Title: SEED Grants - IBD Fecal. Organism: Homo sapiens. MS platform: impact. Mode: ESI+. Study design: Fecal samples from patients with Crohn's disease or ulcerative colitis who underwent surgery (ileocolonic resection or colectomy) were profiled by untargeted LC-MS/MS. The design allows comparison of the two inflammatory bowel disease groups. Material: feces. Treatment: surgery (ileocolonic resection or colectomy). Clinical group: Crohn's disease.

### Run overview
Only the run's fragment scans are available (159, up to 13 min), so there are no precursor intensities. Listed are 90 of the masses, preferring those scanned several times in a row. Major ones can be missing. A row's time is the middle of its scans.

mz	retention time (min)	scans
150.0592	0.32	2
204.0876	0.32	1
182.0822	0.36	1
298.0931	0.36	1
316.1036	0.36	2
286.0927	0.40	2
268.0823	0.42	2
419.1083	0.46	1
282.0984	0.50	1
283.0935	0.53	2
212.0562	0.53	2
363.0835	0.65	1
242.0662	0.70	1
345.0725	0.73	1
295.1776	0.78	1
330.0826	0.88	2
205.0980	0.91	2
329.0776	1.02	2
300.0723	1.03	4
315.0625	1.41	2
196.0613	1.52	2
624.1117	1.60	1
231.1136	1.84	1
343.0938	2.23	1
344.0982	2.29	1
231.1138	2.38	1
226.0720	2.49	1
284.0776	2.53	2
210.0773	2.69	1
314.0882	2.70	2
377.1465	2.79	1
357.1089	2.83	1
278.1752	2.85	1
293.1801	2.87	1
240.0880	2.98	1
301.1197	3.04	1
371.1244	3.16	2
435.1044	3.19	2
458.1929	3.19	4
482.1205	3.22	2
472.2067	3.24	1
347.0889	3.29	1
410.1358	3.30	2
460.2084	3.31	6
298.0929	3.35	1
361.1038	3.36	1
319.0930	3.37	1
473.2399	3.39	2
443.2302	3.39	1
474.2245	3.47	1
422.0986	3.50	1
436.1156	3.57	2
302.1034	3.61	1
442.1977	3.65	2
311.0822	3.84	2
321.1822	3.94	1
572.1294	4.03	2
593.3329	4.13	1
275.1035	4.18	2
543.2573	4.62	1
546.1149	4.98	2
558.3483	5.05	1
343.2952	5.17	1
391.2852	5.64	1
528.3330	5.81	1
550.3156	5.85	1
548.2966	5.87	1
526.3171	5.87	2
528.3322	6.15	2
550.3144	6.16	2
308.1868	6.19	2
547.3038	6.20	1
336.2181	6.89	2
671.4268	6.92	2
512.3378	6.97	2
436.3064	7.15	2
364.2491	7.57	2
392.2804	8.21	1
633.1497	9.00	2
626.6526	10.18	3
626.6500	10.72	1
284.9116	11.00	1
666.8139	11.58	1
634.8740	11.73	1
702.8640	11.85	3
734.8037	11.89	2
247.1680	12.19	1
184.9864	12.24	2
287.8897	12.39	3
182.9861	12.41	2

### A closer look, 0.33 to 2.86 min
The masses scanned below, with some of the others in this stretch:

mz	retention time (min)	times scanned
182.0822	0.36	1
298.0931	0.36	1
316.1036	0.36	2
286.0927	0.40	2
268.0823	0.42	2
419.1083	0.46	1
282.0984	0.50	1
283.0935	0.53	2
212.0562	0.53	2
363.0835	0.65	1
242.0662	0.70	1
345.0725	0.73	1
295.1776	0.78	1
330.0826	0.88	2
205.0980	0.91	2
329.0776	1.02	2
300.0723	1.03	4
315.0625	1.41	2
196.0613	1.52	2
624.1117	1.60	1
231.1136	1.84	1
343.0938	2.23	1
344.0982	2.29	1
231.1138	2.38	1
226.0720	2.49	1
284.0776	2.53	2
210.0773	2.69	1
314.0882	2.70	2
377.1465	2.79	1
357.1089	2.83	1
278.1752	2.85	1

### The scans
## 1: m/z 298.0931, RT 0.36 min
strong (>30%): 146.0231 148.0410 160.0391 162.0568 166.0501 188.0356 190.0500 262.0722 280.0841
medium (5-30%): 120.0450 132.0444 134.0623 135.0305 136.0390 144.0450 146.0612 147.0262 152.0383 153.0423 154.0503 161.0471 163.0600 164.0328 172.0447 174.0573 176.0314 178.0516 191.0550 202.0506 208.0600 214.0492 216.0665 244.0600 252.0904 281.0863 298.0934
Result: The ion is C13H16NO7+. (p = 1.00).
Assigned peaks:
- 120.0450 = C7H6NO+ (loss of C6H10O6)
- 132.0444 = C8H6NO+ (loss of C5H10O6)
- 135.0305 = C4H7O5+ (loss of C9H9NO2)
- 136.0390 = C7H6NO2+ (loss of C6H10O5)
- 144.0450 = C9H6NO+ (loss of C4H10O6)
- 146.0612 = C9H8NO+ (loss of C4H8O6)
- 148.0410 = C8H6NO2+ (loss of C5H10O5)
- 154.0503 = C7H8NO3+ (loss of C6H8O4)
- 160.0391 = C9H6NO2+ (loss of C4H10O5)
- 162.0568 = C9H8NO2+ (loss of C4H8O5)
- 166.0501 = C8H8NO3+ (loss of C5H8O4)
- 172.0447 = C3H10NO7+ (loss of C10H6)
- 174.0573 = C10H8NO2+ (loss of C3H8O5)
- 178.0516 = C9H8NO3+ (loss of C4H8O4)
- 188.0356 = C10H6NO3+
- 190.0500 = C10H8NO3+ (loss of C3H8O4)
- 202.0506 = C11H8NO3+
- 208.0600 = C10H10NO4+ (loss of C3H6O3)
- 216.0665 = C12H10NO3+
- 244.0600 = C13H10NO4+ (loss of 3 H2O)
- 262.0722 = C13H12NO5+ (loss of 2 H2O)
- 280.0841 = C13H14NO6+ (loss of H2O)
- 298.0934 = C13H16NO7+ precursor

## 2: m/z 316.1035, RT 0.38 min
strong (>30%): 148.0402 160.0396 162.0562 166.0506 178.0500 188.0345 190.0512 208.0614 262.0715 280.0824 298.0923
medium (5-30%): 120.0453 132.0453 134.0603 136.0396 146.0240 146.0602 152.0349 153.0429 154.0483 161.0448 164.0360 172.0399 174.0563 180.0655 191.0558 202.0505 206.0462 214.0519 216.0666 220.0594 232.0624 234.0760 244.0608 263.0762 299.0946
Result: Likely formula C13H17NO8 ([M+H]+, ion C13H18NO8+). (p = 1.00).
Structure candidates for C13H17NO8 [M+H]+, most likely first:
- O=C(O)c1cccc(O)c1NCC(=O)C(O)C(O)C(O)CO (in silico), p=0.11
- O=C(O)c1cccc(O)c1NCC1(O)OC(CO)C(O)C1O (in silico), p=0.04
- other, p=0.85
Assigned peaks:
- 120.0453 = C7H6NO+ (loss of C6H12O7)
- 132.0453 = C8H6NO+ (loss of C5H12O7)
- 134.0603 = C8H8NO+ (loss of C5H10O7)
- 136.0396 = C7H6NO2+ (loss of C6H12O6)
- 146.0602 = C9H8NO+ (loss of C4H10O7)
- 148.0402 = C8H6NO2+ (loss of C5H12O6)
- 152.0349 = C7H6NO3+ (loss of C6H12O5)
- 160.0396 = C9H6NO2+
- 162.0562 = C9H8NO2+ (loss of C4H10O6)
- 164.0360 = C8H6NO3+ (loss of C5H12O5)
- 166.0506 = C8H8NO3+ (loss of C5H10O5)
- 172.0399 = C10H6NO2+
- 174.0563 = C10H8NO2+
- 178.0500 = C9H8NO3+ (loss of C4H10O5)
- 180.0655 = C9H10NO3+ (loss of C4H8O5)
- 188.0345 = C10H6NO3+
- 190.0512 = C10H8NO3+
- 202.0505 = C11H8NO3+
- 206.0462 = C10H8NO4+
- 208.0614 = C10H10NO4+ (loss of C3H8O4)
- 214.0519 = C12H8NO3+
- 216.0666 = C12H10NO3+
- 232.0624 = C12H10NO4+
- 234.0760 = C12H12NO4+
- 244.0608 = C13H10NO4+
- 262.0715 = C13H12NO5+ (loss of 3 H2O)
- 280.0824 = C13H14NO6+ (loss of 2 H2O)
- 298.0923 = C13H16NO7+ (loss of H2O)

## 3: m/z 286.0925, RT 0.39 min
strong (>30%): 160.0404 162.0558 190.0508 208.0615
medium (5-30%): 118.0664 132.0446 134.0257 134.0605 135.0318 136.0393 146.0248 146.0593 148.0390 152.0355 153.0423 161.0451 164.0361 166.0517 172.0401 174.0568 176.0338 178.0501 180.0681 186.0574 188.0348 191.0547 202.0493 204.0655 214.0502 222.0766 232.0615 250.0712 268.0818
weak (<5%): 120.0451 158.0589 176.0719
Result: Likely formula C12H15NO7 ([M+H]+, ion C12H16NO7+). (p = 0.99).
Structure candidates for C12H15NO7 [M+H]+, most likely first:
- O=C(O)c1cccc(O)c1NCC(=O)C(O)C(O)CO (in silico), p=0.13
- O=C(O)c1cccc(O)c1NCC1(O)OCC(O)C1O (in silico), p=0.03
- other, p=0.84
Assigned peaks:
- 118.0664 = C8H8N+ (loss of C4H8O7)
- 120.0451 = C7H6NO+ (loss of C5H10O6)
- 132.0446 = C8H6NO+ (loss of C4H10O6)
- 134.0257 = C7H4NO2+ (loss of C5H12O5)
- 134.0605 = C8H8NO+ (loss of C4H8O6)
- 136.0393 = C7H6NO2+ (loss of C5H10O5)
- 148.0390 = C8H6NO2+ (loss of C4H10O5)
- 152.0355 = C7H6NO3+ (loss of C5H10O4)
- 160.0404 = C9H6NO2+
- 162.0558 = C9H8NO2+ (loss of C3H8O5)
- 164.0361 = C8H6NO3+ (loss of C4H10O4)
- 166.0517 = C8H8NO3+ (loss of C4H8O4)
- 172.0401 = C10H6NO2+
- 174.0568 = C10H8NO2+
- 176.0338 = C9H6NO3+
- 176.0719 = C10H10NO2+ (loss of C2H6O5)
- 178.0501 = C9H8NO3+ (loss of C3H8O4)
- 180.0681 = C9H10NO3+ (loss of C3H6O4)
- 186.0574 = C11H8NO2+
- 188.0348 = C10H6NO3+
- 190.0508 = C10H8NO3+
- 202.0493 = C11H8NO3+
- 204.0655 = C11H10NO3+
- 208.0615 = C10H10NO4+ (loss of C2H6O3)
- 214.0502 = C12H8NO3+
- 222.0766 = C11H12NO4+ (loss of CH2O2 + H2O)
- 232.0615 = C12H10NO4+ (loss of 3 H2O)
- 250.0712 = C12H12NO5+ (loss of 2 H2O)
- 268.0818 = C12H14NO6+ (loss of H2O)

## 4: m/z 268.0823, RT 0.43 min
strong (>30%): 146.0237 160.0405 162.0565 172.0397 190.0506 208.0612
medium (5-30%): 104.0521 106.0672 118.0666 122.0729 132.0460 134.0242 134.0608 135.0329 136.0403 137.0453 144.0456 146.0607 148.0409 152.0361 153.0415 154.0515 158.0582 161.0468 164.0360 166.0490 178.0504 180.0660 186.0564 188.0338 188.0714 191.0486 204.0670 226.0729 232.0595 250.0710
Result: Elutes with scan 3, and together they fit one molecule, C12H15NO7, as [M+H]+ there and [M+H-H2O]+ here. The ion is then C12H14NO6+.
Structure candidates for C12H13NO6 [M+H]+, most likely first:
- O=C(O)c1cccc2c1NC1OCC(O)CC1(O)O2, p=0.11
- other, p=0.89
Assigned peaks:
- 118.0666 = C8H8N+ (loss of C4H6O6)
- 132.0460 = C8H6NO+ (loss of C4H8O5)
- 134.0242 = C7H4NO2+ (loss of C5H10O4)
- 134.0608 = C8H8NO+ (loss of C4H6O5)
- 136.0403 = C7H6NO2+ (loss of C5H8O4)
- 137.0453 = C4H9O5+ (loss of C8H5NO)
- 144.0456 = C9H6NO+ (loss of C3H8O5)
- 146.0607 = C9H8NO+ (loss of C3H6O5)
- 148.0409 = C8H6NO2+ (loss of C4H8O4)
- 152.0361 = C7H6NO3+ (loss of C5H8O3)
- 153.0415 = C4H9O6+ (loss of C8H5N)
- 154.0515 = C7H8NO3+ (loss of C5H6O3)
- 160.0405 = C9H6NO2+ (loss of C3H8O4)
- 162.0565 = C9H8NO2+ (loss of C3H6O4)
- 164.0360 = C8H6NO3+ (loss of C4H8O3)
- 172.0397 = C10H6NO2+
- 178.0504 = C9H8NO3+ (loss of C3H6O3)
- 180.0660 = C9H10NO3+ (loss of C3H4O3)
- 186.0564 = C11H8NO2+
- 188.0338 = C10H6NO3+
- 188.0714 = C11H10NO2+ (loss of CH4O4)
- 190.0506 = C10H8NO3+ (loss of C2H6O3)
- 204.0670 = C11H10NO3+ (loss of CH2O2 + H2O)
- 208.0612 = C10H10NO4+ (loss of C2H4O2)
- 226.0729 = C10H12NO5+ (loss of C2H2O)
- 250.0710 = C12H12NO5+ (loss of H2O)

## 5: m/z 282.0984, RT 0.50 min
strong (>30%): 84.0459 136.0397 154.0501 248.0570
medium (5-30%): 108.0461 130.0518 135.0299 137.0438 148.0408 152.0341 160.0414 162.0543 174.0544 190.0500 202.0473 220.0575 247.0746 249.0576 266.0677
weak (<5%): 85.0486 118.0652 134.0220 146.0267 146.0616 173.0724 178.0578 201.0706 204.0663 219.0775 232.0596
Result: Likely formula C13H15NO6 ([M+H]+, ion C13H16NO6+). (p = 0.94).
Assigned peaks:
- 84.0459 = C4H6NO+ (loss of C9H10O5)
- 108.0461 = C6H6NO+ (loss of C7H10O5)
- 130.0518 = C5H8NO3+ (loss of C8H8O3)
- 135.0299 = C4H7O5+ (loss of C9H9NO)
- 136.0397 = C7H6NO2+ (loss of C6H10O4)
- 146.0616 = C9H8NO+ (loss of C4H8O5)
- 148.0408 = C8H6NO2+ (loss of C5H10O4)
- 152.0341 = C7H6NO3+ (loss of C6H10O3)
- 154.0501 = C7H8NO3+ (loss of C6H8O3)
- 160.0414 = C9H6NO2+ (loss of C4H10O4)
- 174.0544 = C10H8NO2+ (loss of C3H8O4)
- 190.0500 = C10H8NO3+ (loss of C3H8O3)
- 248.0570 = C12H10NO5+
- 266.0677 = C12H12NO6+ (loss of CH4)

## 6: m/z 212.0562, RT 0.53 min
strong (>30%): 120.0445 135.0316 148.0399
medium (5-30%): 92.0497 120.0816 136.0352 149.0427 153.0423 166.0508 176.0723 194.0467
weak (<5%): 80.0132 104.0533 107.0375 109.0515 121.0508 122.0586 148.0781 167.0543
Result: Likely formula C9H9NO5 ([M+H]+, ion C9H10NO5+). (p = 1.00).
Structure candidates for C9H9NO5 [M+H]+, most likely first:
- O=C(O)CNc1c(O)cccc1C(=O)O (in silico), p=0.11
- 3-(carboxymethylamino)-2-hydroxybenzoic acid, O=C(O)CNc1cccc(C(=O)O)c1O, p=0.06
- 5-(carboxymethylamino)-2-hydroxybenzoic acid, O=C(O)CNc1ccc(O)c(C(=O)O)c1, p=0.05
- other, p=0.78
Assigned peaks:
- 92.0497 = C6H6N+ (loss of C3H4O5)
- 120.0445 = C7H6NO+ (loss of C2H4O4)
- 148.0399 = C8H6NO2+ (loss of CH2O2 + H2O)
- 166.0508 = C8H8NO3+ (loss of CH2O2)
- 194.0467 = C9H8NO4+ (loss of H2O)

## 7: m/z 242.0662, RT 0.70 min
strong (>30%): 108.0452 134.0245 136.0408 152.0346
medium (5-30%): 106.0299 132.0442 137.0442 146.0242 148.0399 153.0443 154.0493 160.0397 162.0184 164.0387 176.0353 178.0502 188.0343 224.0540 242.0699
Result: Likely formula C10H11NO6 ([M+H]+, ion C10H12NO6+). (p = 0.99).
Structure candidates for C10H11NO6 [M+H]+, most likely first:
- O=C(O)c1cc(NC(=O)C(O)CO)ccc1O (in silico), p=0.17
- other, p=0.83
Assigned peaks:
- 106.0299 = C6H4NO+ (loss of C4H8O5)
- 108.0452 = C6H6NO+ (loss of C4H6O5)
- 132.0442 = C8H6NO+ (loss of C2H6O5)
- 134.0245 = C7H4NO2+ (loss of C3H8O4)
- 136.0408 = C7H6NO2+ (loss of C3H6O4)
- 148.0399 = C8H6NO2+ (loss of C2H6O4)
- 152.0346 = C7H6NO3+ (loss of C3H6O3)
- 154.0493 = C7H8NO3+ (loss of C3H4O3)
- 160.0397 = C9H6NO2+
- 176.0353 = C9H6NO3+
- 178.0502 = C9H8NO3+ (loss of CH2O2 + H2O)
- 188.0343 = C10H6NO3+ (loss of 3 H2O)
- 242.0699 = C10H12NO6+ precursor

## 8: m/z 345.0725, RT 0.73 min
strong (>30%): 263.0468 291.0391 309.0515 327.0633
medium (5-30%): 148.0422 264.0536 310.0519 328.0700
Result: Likely formula C16H12N2O7 ([M+H]+, ion C16H13N2O7+). (p = 0.98).
Assigned peaks:
- 264.0536 = C12H10NO6+ (loss of C4H3NO)
- 309.0515 = C16H9N2O5+ (loss of 2 H2O)
- 327.0633 = C16H11N2O6+ (loss of H2O)

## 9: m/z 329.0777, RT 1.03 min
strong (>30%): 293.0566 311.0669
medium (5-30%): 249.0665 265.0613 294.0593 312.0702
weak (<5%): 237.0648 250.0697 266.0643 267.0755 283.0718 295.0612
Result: Likely formula C16H12N2O6 ([M+H]+, ion C16H13N2O6+). (p = 0.98).
Structure candidates for C16H12N2O6 [M+H]+, most likely first:
- Actinocin, Cc1c2oc3c(C)ccc(C(=O)O)c3nc-2c(C(=O)O)c(N)c1=O, p=0.11
- other, p=0.89
Assigned peaks:
- 249.0665 = C15H9N2O2+ (loss of CH4O4)
- 265.0613 = C15H9N2O3+ (loss of CH2O2 + H2O)
- 293.0566 = C16H9N2O4+ (loss of 2 H2O)
- 311.0669 = C16H11N2O5+ (loss of H2O)

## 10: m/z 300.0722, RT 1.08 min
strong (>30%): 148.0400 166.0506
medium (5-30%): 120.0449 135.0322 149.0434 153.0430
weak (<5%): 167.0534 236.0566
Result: Likely formula C12H13NO8 ([M+H]+, ion C12H14NO8+). (p = 0.94).
Assigned peaks:
- 120.0449 = C7H6NO+ (loss of C5H8O7)
- 148.0400 = C8H6NO2+ (loss of C4H8O6)
- 166.0506 = C8H8NO3+ (loss of C4H6O5)

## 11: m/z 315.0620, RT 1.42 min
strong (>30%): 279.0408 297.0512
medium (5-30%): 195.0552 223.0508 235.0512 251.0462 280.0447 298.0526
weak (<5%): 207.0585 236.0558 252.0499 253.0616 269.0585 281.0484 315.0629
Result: Likely formula C15H10N2O6 ([M+H]+, ion C15H11N2O6+). (p = 0.99).
Assigned peaks:
- 195.0552 = C12H7N2O+ (loss of C3H4O5)
- 223.0508 = C13H7N2O2+ (loss of C2H4O4)
- 297.0512 = C15H9N2O5+ (loss of H2O)
- 315.0629 = C15H11N2O6+ precursor

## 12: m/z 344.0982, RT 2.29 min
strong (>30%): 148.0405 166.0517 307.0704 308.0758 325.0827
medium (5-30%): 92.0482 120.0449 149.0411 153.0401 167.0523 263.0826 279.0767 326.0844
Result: Likely formula C14H17NO9 ([M+H]+, ion C14H18NO9+). (p = 0.96).
Assigned peaks:
- 120.0449 = C7H6NO+
- 148.0405 = C8H6NO2+ (loss of C6H12O7)
- 153.0401 = C4H9O6+ (loss of C10H9NO3)
- 166.0517 = C8H8NO3+ (loss of C6H10O6)

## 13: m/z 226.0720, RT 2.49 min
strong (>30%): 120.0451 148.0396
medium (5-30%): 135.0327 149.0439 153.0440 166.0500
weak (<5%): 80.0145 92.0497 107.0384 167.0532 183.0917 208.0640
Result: Likely formula C10H11NO5 ([M+H]+, ion C10H12NO5+). (p = 1.00). Class: Carboxylic acids and derivatives.
Structure candidates for C10H11NO5 [M+H]+, most likely first:
- O=C(O)CCNc1cc(C(=O)O)ccc1O (in silico), p=0.17
- other, p=0.83
Assigned peaks:
- 120.0451 = C7H6NO+ (loss of C3H6O4)
- 148.0396 = C8H6NO2+ (loss of C2H6O3)
- 166.0500 = C8H8NO3+ (loss of C2H4O2)

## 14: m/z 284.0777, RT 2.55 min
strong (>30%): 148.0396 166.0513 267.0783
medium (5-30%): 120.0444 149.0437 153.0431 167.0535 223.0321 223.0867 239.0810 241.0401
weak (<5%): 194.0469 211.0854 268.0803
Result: Likely formula C12H13NO7 ([M+H]+, ion C12H14NO7+). (p = 0.96).
Assigned peaks:
- 120.0444 = C7H6NO+ (loss of C5H8O6)
- 148.0396 = C8H6NO2+ (loss of C4H8O5)
- 166.0513 = C8H8NO3+ (loss of C4H6O4)

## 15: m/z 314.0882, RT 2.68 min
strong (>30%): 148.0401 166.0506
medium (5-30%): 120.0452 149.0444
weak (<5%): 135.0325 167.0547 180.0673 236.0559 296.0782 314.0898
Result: Likely formula C13H15NO8 ([M+H]+, ion C13H16NO8+). (p = 0.99).
Assigned peaks:
- 120.0452 = C7H6NO+ (loss of C6H10O7)
- 148.0401 = C8H6NO2+ (loss of C5H10O6)
- 166.0506 = C8H8NO3+ (loss of C5H8O5)
- 314.0898 = C13H16NO8+ precursor

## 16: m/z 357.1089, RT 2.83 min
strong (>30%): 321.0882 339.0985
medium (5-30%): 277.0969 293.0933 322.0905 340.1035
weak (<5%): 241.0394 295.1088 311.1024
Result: Likely formula C18H16N2O6 ([M+H]+, ion C18H17N2O6+). (p = 0.99).
Structure candidates for C18H16N2O6 [M+H]+, most likely first:
- minocromil, CCCc1c2nc(C(=O)O)cc(NC)c2cc2c(=O)cc(C(=O)O)oc12, p=0.06
- CC1(C)C=Cc2cc(-c3c(C(=O)O)c(N)[nH]c(=O)c3C(=O)O)ccc2O1, p=0.03
- CCCCc1cc2c(=O)cc(C(=O)O)[nH]c2c2c(=O)cc(C(=O)O)[nH]c12, p=0.03
- other, p=0.88
Assigned peaks:
- 277.0969 = C17H13N2O2+ (loss of CH4O4)
- 293.0933 = C17H13N2O3+ (loss of CH2O2 + H2O)
- 311.1024 = C17H15N2O4+ (loss of CH2O2)
- 321.0882 = C18H13N2O4+ (loss of 2 H2O)
- 339.0985 = C18H15N2O5+ (loss of H2O)

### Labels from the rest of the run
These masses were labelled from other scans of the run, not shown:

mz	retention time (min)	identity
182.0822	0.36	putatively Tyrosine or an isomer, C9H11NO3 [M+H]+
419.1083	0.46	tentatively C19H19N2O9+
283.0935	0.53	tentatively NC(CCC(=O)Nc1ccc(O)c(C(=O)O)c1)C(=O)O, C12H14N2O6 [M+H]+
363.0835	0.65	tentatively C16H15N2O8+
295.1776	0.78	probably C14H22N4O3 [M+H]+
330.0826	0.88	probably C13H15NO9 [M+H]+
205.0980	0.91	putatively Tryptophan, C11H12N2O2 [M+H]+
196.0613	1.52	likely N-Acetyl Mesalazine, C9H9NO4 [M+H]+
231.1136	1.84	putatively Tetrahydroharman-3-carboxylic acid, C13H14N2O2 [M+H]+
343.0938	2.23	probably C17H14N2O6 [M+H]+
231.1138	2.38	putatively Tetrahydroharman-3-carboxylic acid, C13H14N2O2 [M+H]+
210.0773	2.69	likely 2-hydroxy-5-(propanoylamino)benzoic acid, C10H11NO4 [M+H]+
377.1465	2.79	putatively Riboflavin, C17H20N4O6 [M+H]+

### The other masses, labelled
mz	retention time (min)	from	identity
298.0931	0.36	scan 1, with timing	probably [M+H-H2O]+ of the molecule that gives 316.1036 (C13H17NO8)
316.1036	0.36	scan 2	probably C13H17NO8 [M+H]+
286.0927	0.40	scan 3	probably C12H15NO7 [M+H]+
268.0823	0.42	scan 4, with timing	probably [M+H-H2O]+ of the molecule that gives 286.0927 (C12H15NO7)
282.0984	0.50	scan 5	probably C13H15NO6 [M+H]+
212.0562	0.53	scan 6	probably C9H9NO5 [M+H]+
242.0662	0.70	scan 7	probably C10H11NO6 [M+H]+
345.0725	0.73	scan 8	probably C16H12N2O7 [M+H]+
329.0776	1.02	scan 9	probably C16H12N2O6 [M+H]+
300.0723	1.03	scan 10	probably C12H13NO8 [M+H]+
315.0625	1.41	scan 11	probably C15H10N2O6 [M+H]+
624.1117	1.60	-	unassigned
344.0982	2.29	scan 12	probably C14H17NO9 [M+H]+
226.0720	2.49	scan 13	probably C10H11NO5 [M+H]+
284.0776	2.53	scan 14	probably C12H13NO7 [M+H]+
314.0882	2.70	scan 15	probably C13H15NO8 [M+H]+
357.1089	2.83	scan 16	probably C18H16N2O6 [M+H]+
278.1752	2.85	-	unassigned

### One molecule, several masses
- At 0.36 min, 2 masses probably come from one molecule, C13H17NO8: 316.1036 [M+H]+ and 298.0931 [M+H-H2O]+.
- At 0.40 min, 2 masses probably come from one molecule, C12H15NO7: 286.0927 [M+H]+ and 268.0823 [M+H-H2O]+.